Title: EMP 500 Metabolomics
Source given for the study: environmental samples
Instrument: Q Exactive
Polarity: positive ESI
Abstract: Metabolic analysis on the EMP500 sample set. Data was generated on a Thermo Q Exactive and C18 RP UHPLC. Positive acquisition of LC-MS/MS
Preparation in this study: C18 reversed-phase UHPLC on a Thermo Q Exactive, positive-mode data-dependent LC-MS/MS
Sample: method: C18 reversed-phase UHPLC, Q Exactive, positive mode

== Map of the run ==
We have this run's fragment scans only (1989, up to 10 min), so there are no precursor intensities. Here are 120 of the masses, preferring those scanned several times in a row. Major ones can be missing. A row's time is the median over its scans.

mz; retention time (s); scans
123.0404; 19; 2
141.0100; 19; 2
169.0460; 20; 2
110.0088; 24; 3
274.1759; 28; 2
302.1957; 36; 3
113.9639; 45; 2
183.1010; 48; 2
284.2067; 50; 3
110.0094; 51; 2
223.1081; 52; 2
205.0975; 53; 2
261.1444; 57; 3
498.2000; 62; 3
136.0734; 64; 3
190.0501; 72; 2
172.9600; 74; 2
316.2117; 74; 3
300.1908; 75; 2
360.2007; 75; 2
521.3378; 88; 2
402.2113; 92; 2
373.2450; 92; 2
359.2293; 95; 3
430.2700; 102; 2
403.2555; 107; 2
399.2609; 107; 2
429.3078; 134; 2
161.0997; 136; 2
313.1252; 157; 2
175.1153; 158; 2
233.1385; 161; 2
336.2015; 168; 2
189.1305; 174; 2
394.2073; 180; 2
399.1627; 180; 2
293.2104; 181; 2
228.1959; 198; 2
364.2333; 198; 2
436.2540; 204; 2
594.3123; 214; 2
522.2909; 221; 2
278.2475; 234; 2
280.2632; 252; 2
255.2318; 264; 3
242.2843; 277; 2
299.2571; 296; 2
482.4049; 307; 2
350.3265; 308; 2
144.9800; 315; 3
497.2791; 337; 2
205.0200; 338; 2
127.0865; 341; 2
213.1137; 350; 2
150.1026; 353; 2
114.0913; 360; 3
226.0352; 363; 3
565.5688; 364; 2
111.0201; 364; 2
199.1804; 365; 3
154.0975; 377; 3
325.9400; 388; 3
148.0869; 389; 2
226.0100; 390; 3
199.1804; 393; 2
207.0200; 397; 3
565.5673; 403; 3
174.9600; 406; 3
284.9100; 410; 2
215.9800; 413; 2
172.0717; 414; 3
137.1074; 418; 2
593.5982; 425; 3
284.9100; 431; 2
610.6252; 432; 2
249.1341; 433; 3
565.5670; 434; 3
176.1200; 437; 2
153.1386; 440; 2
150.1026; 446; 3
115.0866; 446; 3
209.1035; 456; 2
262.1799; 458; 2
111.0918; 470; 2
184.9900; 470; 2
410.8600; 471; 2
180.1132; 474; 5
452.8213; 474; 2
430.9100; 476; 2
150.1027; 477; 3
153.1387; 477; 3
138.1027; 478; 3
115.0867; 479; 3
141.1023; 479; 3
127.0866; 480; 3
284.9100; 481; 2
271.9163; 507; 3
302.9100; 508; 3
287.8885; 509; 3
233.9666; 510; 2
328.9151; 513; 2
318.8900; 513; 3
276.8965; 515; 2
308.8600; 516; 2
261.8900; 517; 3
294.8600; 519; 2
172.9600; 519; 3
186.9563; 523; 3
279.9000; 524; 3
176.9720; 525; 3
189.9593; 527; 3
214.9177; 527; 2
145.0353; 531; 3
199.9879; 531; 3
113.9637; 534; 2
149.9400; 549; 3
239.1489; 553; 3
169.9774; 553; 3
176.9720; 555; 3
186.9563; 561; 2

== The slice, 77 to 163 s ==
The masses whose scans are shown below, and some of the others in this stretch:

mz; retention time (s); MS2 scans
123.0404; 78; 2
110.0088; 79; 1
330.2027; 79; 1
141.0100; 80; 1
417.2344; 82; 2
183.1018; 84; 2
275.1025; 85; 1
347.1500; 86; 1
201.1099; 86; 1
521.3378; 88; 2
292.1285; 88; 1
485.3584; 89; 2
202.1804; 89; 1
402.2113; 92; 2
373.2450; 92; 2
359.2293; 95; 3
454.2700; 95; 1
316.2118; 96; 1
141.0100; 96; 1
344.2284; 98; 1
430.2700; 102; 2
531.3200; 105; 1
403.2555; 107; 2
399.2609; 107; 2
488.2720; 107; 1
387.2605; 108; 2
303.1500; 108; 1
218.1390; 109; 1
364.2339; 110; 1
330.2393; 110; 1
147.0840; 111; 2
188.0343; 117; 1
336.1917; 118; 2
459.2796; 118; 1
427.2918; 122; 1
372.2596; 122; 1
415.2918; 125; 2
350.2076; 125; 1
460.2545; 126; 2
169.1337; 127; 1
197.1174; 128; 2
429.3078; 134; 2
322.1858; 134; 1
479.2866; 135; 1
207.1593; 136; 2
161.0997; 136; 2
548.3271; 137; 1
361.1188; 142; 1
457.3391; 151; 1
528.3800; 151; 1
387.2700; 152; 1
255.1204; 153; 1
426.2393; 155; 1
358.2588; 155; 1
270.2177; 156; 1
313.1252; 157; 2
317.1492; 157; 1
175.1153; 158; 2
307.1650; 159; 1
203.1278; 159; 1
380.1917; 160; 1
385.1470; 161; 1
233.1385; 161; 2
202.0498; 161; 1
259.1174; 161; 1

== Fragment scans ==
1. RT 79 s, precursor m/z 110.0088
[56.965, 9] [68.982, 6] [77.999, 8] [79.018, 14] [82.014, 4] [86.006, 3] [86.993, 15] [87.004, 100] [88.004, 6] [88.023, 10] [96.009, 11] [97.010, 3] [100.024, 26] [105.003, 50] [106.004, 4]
Likely magnesium adduct ion: MgC3H4NO2+.

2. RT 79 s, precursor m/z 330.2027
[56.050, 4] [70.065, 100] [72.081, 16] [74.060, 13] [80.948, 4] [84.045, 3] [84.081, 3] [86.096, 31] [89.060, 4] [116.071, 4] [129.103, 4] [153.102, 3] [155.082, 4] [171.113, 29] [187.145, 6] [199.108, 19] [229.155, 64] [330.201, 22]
Ion C15H28N3O5+, likely [M+H]+ of C15H27N3O5; structure open.
Annotated peaks:
70.065 = C4H8N+
72.081 = C4H10N+
74.060 = C3H8NO+
86.096 = C5H12N+
129.103 = C6H13N2O+
171.113 = C8H15N2O2+
187.145 = C9H19N2O2+
199.108 = C9H15N2O3+
229.155 = C11H21N2O3+
330.201 = C15H28N3O5+ (precursor)
Candidates for C15H27N3O5 [M+H]+, with the chance of each:
Thr-Ile-Pro, CCC(C)C(NC(=O)C(N)C(C)O)C(=O)N1CCCC1C(=O)O 18%
Thr-Pro-Ile, CCC(C)C(NC(=O)C1CCCN1C(=O)C(N)C(C)O)C(=O)O 4%
not listed 78%

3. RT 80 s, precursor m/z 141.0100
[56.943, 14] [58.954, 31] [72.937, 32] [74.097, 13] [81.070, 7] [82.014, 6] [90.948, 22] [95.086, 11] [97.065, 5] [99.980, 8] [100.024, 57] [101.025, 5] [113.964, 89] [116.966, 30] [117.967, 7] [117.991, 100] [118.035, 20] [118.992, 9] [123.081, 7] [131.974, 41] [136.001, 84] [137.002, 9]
Formula: undetermined. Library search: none.

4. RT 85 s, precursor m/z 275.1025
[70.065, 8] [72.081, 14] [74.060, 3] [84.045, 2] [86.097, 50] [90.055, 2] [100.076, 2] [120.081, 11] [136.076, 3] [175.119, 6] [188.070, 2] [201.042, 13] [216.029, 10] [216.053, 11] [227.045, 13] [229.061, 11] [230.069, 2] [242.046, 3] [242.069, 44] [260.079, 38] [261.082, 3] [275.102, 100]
The ion is C14H15N2O4+. This scan alone may not settle the call.
Annotated peaks:
70.065 = C4H8N+
72.081 = C4H10N+
74.060 = C3H8NO+
84.045 = C4H6NO+
90.055 = C3H8NO2+
100.076 = C5H10NO+
120.081 = C8H10N+
136.076 = C8H10NO+
188.070 = C11H10NO2+
201.042 = C11H7NO3+•
216.029 = C11H6NO4+
216.053 = C11H8N2O3+•
227.045 = C12H7N2O3+
229.061 = C12H9N2O3+
242.069 = C13H10N2O3+•
260.079 = C13H12N2O4+•
275.102 = C14H15N2O4+ (precursor)

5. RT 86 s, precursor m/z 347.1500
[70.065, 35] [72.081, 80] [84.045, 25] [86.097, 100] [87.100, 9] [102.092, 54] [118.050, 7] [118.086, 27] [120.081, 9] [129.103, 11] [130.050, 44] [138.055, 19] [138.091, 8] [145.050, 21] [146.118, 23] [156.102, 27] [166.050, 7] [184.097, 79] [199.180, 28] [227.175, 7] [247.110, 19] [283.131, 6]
Low-mass fragments fit 130.050 C5H8NO3+, 129.103 C6H13N2O+, 120.081 C8H10N+, 118.086 C5H12NO2+, 118.050 C4H8NO3+, 86.097 C5H12N+, 84.045 C4H6NO+, 72.081 C4H10N+, 70.065 C4H8N+. Possible markers: 86.097 (leucine or isoleucine immonium), 84.045 (glutamate or glutamine fragment), 70.065 (proline immonium). Formula: undetermined. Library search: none.

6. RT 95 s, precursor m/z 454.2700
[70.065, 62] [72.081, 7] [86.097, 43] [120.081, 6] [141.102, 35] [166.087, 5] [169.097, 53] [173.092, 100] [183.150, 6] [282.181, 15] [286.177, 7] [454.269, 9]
Low-mass fragments fit 120.081 C8H10N+, 86.097 C5H12N+, 72.081 C4H10N+, 70.065 C4H8N+. Possible markers: 86.097 (leucine or isoleucine immonium), 70.065 (proline immonium). Formula candidates: C26H36N3O4+ 0.26. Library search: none.

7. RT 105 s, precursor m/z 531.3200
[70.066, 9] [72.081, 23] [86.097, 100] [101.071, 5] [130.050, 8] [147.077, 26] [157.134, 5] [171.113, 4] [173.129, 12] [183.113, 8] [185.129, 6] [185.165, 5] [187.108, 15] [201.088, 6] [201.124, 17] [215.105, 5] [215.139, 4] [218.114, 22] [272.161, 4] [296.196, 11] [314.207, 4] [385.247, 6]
Low-mass fragments fit 147.077 C5H11N2O3+, 130.050 C5H8NO3+, 86.097 C5H12N+, 72.081 C4H10N+, 70.066 C4H8N+. Possible markers: 86.097 (leucine or isoleucine immonium). Formula: undetermined. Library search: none.

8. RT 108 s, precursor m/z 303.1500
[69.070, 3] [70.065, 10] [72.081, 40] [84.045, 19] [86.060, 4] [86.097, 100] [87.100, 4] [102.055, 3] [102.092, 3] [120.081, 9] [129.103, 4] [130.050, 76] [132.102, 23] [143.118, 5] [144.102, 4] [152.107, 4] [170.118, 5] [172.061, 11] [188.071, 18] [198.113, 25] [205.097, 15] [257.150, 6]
Low-mass fragments fit 130.050 C5H8NO3+, 120.081 C8H10N+, 86.097 C5H12N+, 84.045 C4H6NO+, 72.081 C4H10N+, 70.065 C4H8N+. Possible markers: 86.097 (leucine or isoleucine immonium), 84.045 (glutamate or glutamine fragment). Formula: undetermined. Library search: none.

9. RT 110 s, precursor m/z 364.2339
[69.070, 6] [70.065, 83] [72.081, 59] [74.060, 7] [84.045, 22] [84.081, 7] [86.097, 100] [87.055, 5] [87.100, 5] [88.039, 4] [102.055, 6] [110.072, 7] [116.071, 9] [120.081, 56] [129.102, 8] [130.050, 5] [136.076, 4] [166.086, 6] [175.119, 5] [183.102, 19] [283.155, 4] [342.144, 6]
Low-mass fragments fit 120.081 C8H10N+, 116.071 C5H10NO2+, 102.055 C4H8NO2+, 86.097 C5H12N+, 84.081 C5H10N+, 84.045 C4H6NO+, 74.060 C3H8NO+, 72.081 C4H10N+, 70.065 C4H8N+, 69.070 C5H9+. Possible markers: 120.081 (phenylalanine immonium), 86.097 (leucine or isoleucine immonium), 84.045 (glutamate or glutamine fragment). Formula candidates: C17H34NO7+ 0.28. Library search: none.

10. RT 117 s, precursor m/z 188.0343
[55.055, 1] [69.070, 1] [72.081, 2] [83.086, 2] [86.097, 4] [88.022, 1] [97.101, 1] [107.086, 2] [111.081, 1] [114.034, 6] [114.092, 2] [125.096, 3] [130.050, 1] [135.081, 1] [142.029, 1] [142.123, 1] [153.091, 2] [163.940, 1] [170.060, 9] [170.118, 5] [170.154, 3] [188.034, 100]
Losses from the precursor: CH2O2 to 142.029, C2H2O3 to 114.034. Formula: undetermined. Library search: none.

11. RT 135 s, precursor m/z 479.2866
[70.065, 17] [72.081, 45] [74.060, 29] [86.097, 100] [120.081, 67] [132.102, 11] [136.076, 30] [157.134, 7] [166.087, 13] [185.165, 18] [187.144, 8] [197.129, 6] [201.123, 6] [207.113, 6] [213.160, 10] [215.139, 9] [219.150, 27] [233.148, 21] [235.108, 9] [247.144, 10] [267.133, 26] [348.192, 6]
Ion C24H39N4O6+, likely [M+H]+ of C24H38N4O6; structure open.
Annotated peaks:
70.065 = C4H8N+
72.081 = C4H10N+
74.060 = C3H8NO+
86.097 = C5H12N+
120.081 = C8H10N+
132.102 = C6H14NO2+
136.076 = C8H10NO+
157.134 = C8H17N2O+
166.087 = C9H12NO2+
185.165 = C10H21N2O+
187.144 = C9H19N2O2+
197.129 = C10H17N2O2+
201.123 = C9H17N2O3+
207.113 = C11H15N2O2+
213.160 = C11H21N2O2+
215.139 = C10H19N2O3+
219.150 = C13H19N2O+
233.148 = C10H21N2O4+
235.108 = C12H15N2O3+
247.144 = C14H19N2O2+
267.133 = C13H19N2O4+
348.192 = C18H26N3O4+

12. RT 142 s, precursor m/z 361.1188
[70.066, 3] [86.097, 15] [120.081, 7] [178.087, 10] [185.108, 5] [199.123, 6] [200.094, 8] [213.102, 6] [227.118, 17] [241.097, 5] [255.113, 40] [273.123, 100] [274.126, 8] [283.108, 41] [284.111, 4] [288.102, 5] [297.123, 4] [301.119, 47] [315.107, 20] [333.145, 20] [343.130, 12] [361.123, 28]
Tentative composition C16H22N2NaO4S+. This ion alone may not settle the call.
Annotated peaks:
86.097 = C5H12N+
120.081 = C8H10N+
178.087 = C10H12NO2+
199.123 = C13H15N2+
288.102 = C14H19NNaO2S+
361.123 = C16H22N2NaO4S+ (precursor)

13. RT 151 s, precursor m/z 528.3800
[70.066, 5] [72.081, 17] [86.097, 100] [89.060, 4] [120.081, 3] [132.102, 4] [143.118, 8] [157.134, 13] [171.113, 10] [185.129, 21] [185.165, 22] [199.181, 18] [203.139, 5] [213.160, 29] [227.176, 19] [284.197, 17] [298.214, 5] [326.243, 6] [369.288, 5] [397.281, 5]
[M+H]+ of C26H49N5O6; a weak lead is CC(C)CC(N)C(=O)NC(C(=O)NC(C)C(=O)NC(CC(C)C)C(=O)NC(CC(C)C)C(=O)O)C(C)C or something close to it.
Annotated peaks:
70.066 = C4H8N+
72.081 = C4H10N+
86.097 = C5H12N+
143.118 = C7H15N2O+
157.134 = C8H17N2O+
171.113 = C8H15N2O2+
185.129 = C9H17N2O2+
185.165 = C10H21N2O+
199.181 = C11H23N2O+
203.139 = C9H19N2O3+
213.160 = C11H21N2O2+
227.176 = C12H23N2O2+
284.197 = C14H26N3O3+
298.214 = C15H28N3O3+
326.243 = C17H32N3O3+
369.288 = C19H37N4O3+
397.281 = C20H37N4O4+

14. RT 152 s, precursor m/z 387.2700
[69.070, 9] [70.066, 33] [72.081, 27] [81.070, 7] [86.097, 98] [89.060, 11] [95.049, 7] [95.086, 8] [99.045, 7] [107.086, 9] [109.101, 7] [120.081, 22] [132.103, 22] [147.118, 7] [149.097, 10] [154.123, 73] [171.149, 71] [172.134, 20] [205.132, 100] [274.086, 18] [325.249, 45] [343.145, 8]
Tentative composition C20H36N4NaO2+. This scan alone may not settle the call.
Annotated peaks:
69.070 = C5H9+
70.066 = C4H8N+
72.081 = C4H10N+
81.070 = C6H9+
86.097 = C5H12N+
95.049 = C6H7O+
95.086 = C7H11+
99.045 = C5H7O2+
107.086 = C8H11+
109.101 = C8H13+
120.081 = C8H10N+
132.103 = C6H14NO2+
147.118 = C11H15+
149.097 = C10H13O+
154.123 = C9H16NO+
171.149 = C9H19N2O+
172.134 = C9H18NO2+
205.132 = C10H18N2NaO+
325.249 = C19H32N3Na+•

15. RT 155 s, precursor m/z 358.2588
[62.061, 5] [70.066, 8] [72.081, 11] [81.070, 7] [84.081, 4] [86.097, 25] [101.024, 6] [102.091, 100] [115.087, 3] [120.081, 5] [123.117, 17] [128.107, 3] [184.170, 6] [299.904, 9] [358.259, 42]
Tentative composition C19H36NO5+.
Annotated peaks:
62.061 = C2H8NO+
70.066 = C4H8N+
72.081 = C4H10N+
81.070 = C6H9+
84.081 = C5H10N+
86.097 = C5H12N+
101.024 = C4H5O3+
102.091 = C5H12NO+
120.081 = C8H10N+
123.117 = C9H15+
184.170 = C11H22NO+
358.259 = C19H36NO5+ (precursor)
Candidates for C19H35NO5 [M+H]+, with the chance of each:
CCCCOC(=O)CCC(=O)OC1CC(C)(C)N(CCO)C(C)(C)C1 (in silico) 12%
not listed 88%

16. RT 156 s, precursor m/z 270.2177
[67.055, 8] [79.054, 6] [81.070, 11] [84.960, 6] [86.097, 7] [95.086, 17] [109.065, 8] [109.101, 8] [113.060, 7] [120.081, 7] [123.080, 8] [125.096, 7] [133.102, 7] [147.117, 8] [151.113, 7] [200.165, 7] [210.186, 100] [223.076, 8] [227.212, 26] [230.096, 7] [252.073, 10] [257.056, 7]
Ion C14H28N3O2+, likely [M+H]+ of C14H27N3O2; structure open. This scan alone may not settle the call.
Annotated peaks:
67.055 = C5H7+
79.054 = C6H7+
81.070 = C6H9+
86.097 = C5H12N+
95.086 = C7H11+
109.065 = C7H9O+
109.101 = C8H13+
113.060 = C6H9O2+
120.081 = C8H10N+
123.080 = C8H11O+
125.096 = C8H13O+
133.102 = C10H13+
147.117 = C11H15+
151.113 = C10H15O+
200.165 = C11H22NO2+
210.186 = C13H24NO+
227.212 = C13H27N2O+

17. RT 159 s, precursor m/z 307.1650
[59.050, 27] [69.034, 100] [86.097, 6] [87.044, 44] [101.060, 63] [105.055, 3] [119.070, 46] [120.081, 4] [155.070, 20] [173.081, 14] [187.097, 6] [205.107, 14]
Formula candidates: C16H23N2O4+ 0.65. Top candidate: [M+H]+ of C16H22N2O4. Assuming C16H23N2O4+: fragment formulas: 187.097 C9H15O4+, 173.081 C8H13O4+, 155.070 C8H11O3+, 120.081 C8H10N+, 119.070 C5H11O3+, 101.060 C5H9O2+, 87.044 C4H7O2+, 86.097 C5H12N+, 69.034 C4H5O+, 59.050 C3H7O+. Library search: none.

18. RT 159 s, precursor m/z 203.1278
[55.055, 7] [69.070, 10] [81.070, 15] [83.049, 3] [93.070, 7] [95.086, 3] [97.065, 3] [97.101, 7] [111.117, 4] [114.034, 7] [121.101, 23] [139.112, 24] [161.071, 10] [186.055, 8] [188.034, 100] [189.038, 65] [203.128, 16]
The ion is C10H19O4+. Some main peaks are unassigned, so the spectrum may be mixed.

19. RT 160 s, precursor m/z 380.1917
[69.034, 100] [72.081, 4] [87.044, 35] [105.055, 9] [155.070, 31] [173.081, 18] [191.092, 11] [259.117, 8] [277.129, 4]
Likely CC(O)CC(=O)OC(C)CC(=O)OC(C)CC(=O)OC(C)CC(=O)O (C16H26O9, [M+NH4]+). Class: Carboxylic acids and derivatives.
Annotated peaks:
69.034 = C4H5O+
87.044 = C4H7O2+
105.055 = C4H9O3+
155.070 = C8H11O3+
173.081 = C8H13O4+
191.092 = C8H15O5+
259.117 = C12H19O6+
277.129 = C12H21O7+
Candidates for C16H26O9 [M+NH4]+, with the chance of each:
CC(O)CC(=O)OC(C)CC(=O)OC(C)CC(=O)OC(C)CC(=O)O 78%
not listed 22%

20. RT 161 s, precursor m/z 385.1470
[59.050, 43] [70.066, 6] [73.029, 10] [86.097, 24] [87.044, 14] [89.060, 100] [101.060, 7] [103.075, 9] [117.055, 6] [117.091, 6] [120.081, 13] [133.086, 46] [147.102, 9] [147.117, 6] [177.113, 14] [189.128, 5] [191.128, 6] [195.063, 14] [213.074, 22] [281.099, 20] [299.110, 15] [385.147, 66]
Appears at about the same time as scan 19, and together they fit one molecule, C16H26O9, as [M+NH4]+ there and [M+Na]+ here. Going by this scan only: The ion is C26H17N4+. May be an in-source fragment. Some main peaks are unassigned, so the spectrum may be mixed.

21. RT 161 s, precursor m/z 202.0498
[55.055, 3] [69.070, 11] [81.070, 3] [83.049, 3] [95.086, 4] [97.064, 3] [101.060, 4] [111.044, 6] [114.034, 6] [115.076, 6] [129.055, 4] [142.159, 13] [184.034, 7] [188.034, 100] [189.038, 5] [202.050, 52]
Formula candidates: C11H8NO3+ 0.62. Top candidate: [M+H]+ of C11H7NO3. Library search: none.

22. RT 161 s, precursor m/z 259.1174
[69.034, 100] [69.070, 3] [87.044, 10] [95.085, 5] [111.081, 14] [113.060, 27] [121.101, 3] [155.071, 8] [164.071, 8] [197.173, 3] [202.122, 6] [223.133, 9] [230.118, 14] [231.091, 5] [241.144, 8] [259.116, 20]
Ion C12H19O6+, likely [M+H]+ of C12H18O6; structure open. This scan alone may not settle the call.
Annotated peaks:
69.034 = C4H5O+
87.044 = C4H7O2+
95.085 = C7H11+
111.081 = C7H11O+
113.060 = C6H9O2+
155.071 = C8H11O3+
259.116 = C12H19O6+ (precursor)
Candidates for C12H18O6 [M+H]+, with the chance of each:
C=C(C)C(=O)OCCOOCCOC(=O)C(=C)C 24%
2-[2-(2-methylprop-2-enoyloxy)ethoxy]ethyl 3-oxobutanoate, C=C(C)C(=O)OCCOCCOC(=O)CC(C)=O 9%
not listed 67%

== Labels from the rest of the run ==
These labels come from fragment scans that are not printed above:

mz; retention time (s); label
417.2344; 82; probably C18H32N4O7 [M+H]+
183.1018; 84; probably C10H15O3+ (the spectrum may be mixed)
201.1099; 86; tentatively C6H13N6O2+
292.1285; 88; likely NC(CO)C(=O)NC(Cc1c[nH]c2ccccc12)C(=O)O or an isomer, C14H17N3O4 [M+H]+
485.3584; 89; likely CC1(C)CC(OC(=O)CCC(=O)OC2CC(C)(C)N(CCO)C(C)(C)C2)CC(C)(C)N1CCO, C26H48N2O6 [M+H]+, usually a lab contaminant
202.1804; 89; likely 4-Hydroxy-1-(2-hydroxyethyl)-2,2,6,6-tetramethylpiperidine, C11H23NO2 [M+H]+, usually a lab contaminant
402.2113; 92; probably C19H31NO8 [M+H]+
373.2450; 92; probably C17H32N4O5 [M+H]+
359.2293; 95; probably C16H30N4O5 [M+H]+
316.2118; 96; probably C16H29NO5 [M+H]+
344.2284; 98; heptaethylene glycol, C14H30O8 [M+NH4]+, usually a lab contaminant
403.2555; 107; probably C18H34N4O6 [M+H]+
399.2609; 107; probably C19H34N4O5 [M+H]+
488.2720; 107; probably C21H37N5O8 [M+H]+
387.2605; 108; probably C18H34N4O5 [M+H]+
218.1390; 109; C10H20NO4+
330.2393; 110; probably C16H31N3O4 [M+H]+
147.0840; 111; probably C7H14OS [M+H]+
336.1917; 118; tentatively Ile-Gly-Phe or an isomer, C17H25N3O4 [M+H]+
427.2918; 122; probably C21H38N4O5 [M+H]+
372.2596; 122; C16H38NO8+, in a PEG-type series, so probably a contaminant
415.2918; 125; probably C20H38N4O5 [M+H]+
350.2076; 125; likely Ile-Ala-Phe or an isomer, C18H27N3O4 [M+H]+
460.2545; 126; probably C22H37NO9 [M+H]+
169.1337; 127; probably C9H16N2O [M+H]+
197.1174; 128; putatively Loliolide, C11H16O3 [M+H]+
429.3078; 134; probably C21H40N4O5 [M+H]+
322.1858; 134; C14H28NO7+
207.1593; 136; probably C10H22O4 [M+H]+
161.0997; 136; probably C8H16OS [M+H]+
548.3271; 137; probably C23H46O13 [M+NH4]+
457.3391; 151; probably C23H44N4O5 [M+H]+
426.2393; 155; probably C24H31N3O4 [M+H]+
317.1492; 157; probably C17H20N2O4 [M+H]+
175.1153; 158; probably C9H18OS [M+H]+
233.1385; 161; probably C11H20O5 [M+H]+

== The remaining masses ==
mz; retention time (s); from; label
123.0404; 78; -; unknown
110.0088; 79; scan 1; probably a magnesium adduct ion
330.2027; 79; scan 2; probably C15H27N3O5 [M+H]+
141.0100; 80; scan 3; unknown
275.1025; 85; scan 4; probably C14H15N2O4+
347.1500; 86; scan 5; unknown
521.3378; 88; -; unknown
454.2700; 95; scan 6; unknown
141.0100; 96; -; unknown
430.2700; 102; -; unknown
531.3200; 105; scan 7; unknown
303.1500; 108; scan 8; unknown
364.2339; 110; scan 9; unknown
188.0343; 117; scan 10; unknown
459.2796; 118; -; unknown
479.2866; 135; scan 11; probably C24H38N4O6 [M+H]+
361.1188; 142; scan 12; tentatively C16H22N2NaO4S+
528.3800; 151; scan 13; tentatively CC(C)CC(N)C(=O)NC(C(=O)NC(C)C(=O)NC(CC(C)C)C(=O)NC(CC(C)C)C(=O)O)C(C)C or an isomer, C26H49N5O6 [M+H]+
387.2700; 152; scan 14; tentatively C20H36N4NaO2+
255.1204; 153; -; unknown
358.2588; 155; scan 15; tentatively C19H36NO5+
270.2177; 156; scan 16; probably C14H27N3O2 [M+H]+
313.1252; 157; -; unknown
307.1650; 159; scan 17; unknown
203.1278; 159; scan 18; probably C10H19O4+ (the spectrum may be mixed)
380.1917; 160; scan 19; likely CC(O)CC(=O)OC(C)CC(=O)OC(C)CC(=O)OC(C)CC(=O)O, C16H26O9 [M+NH4]+
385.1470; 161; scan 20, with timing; probably C26H17N4+ (the spectrum may be mixed), though it may just be [M+Na]+ of the molecule that gives 380.1917 (C16H26O9)
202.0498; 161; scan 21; unknown
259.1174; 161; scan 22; probably C12H18O6 [M+H]+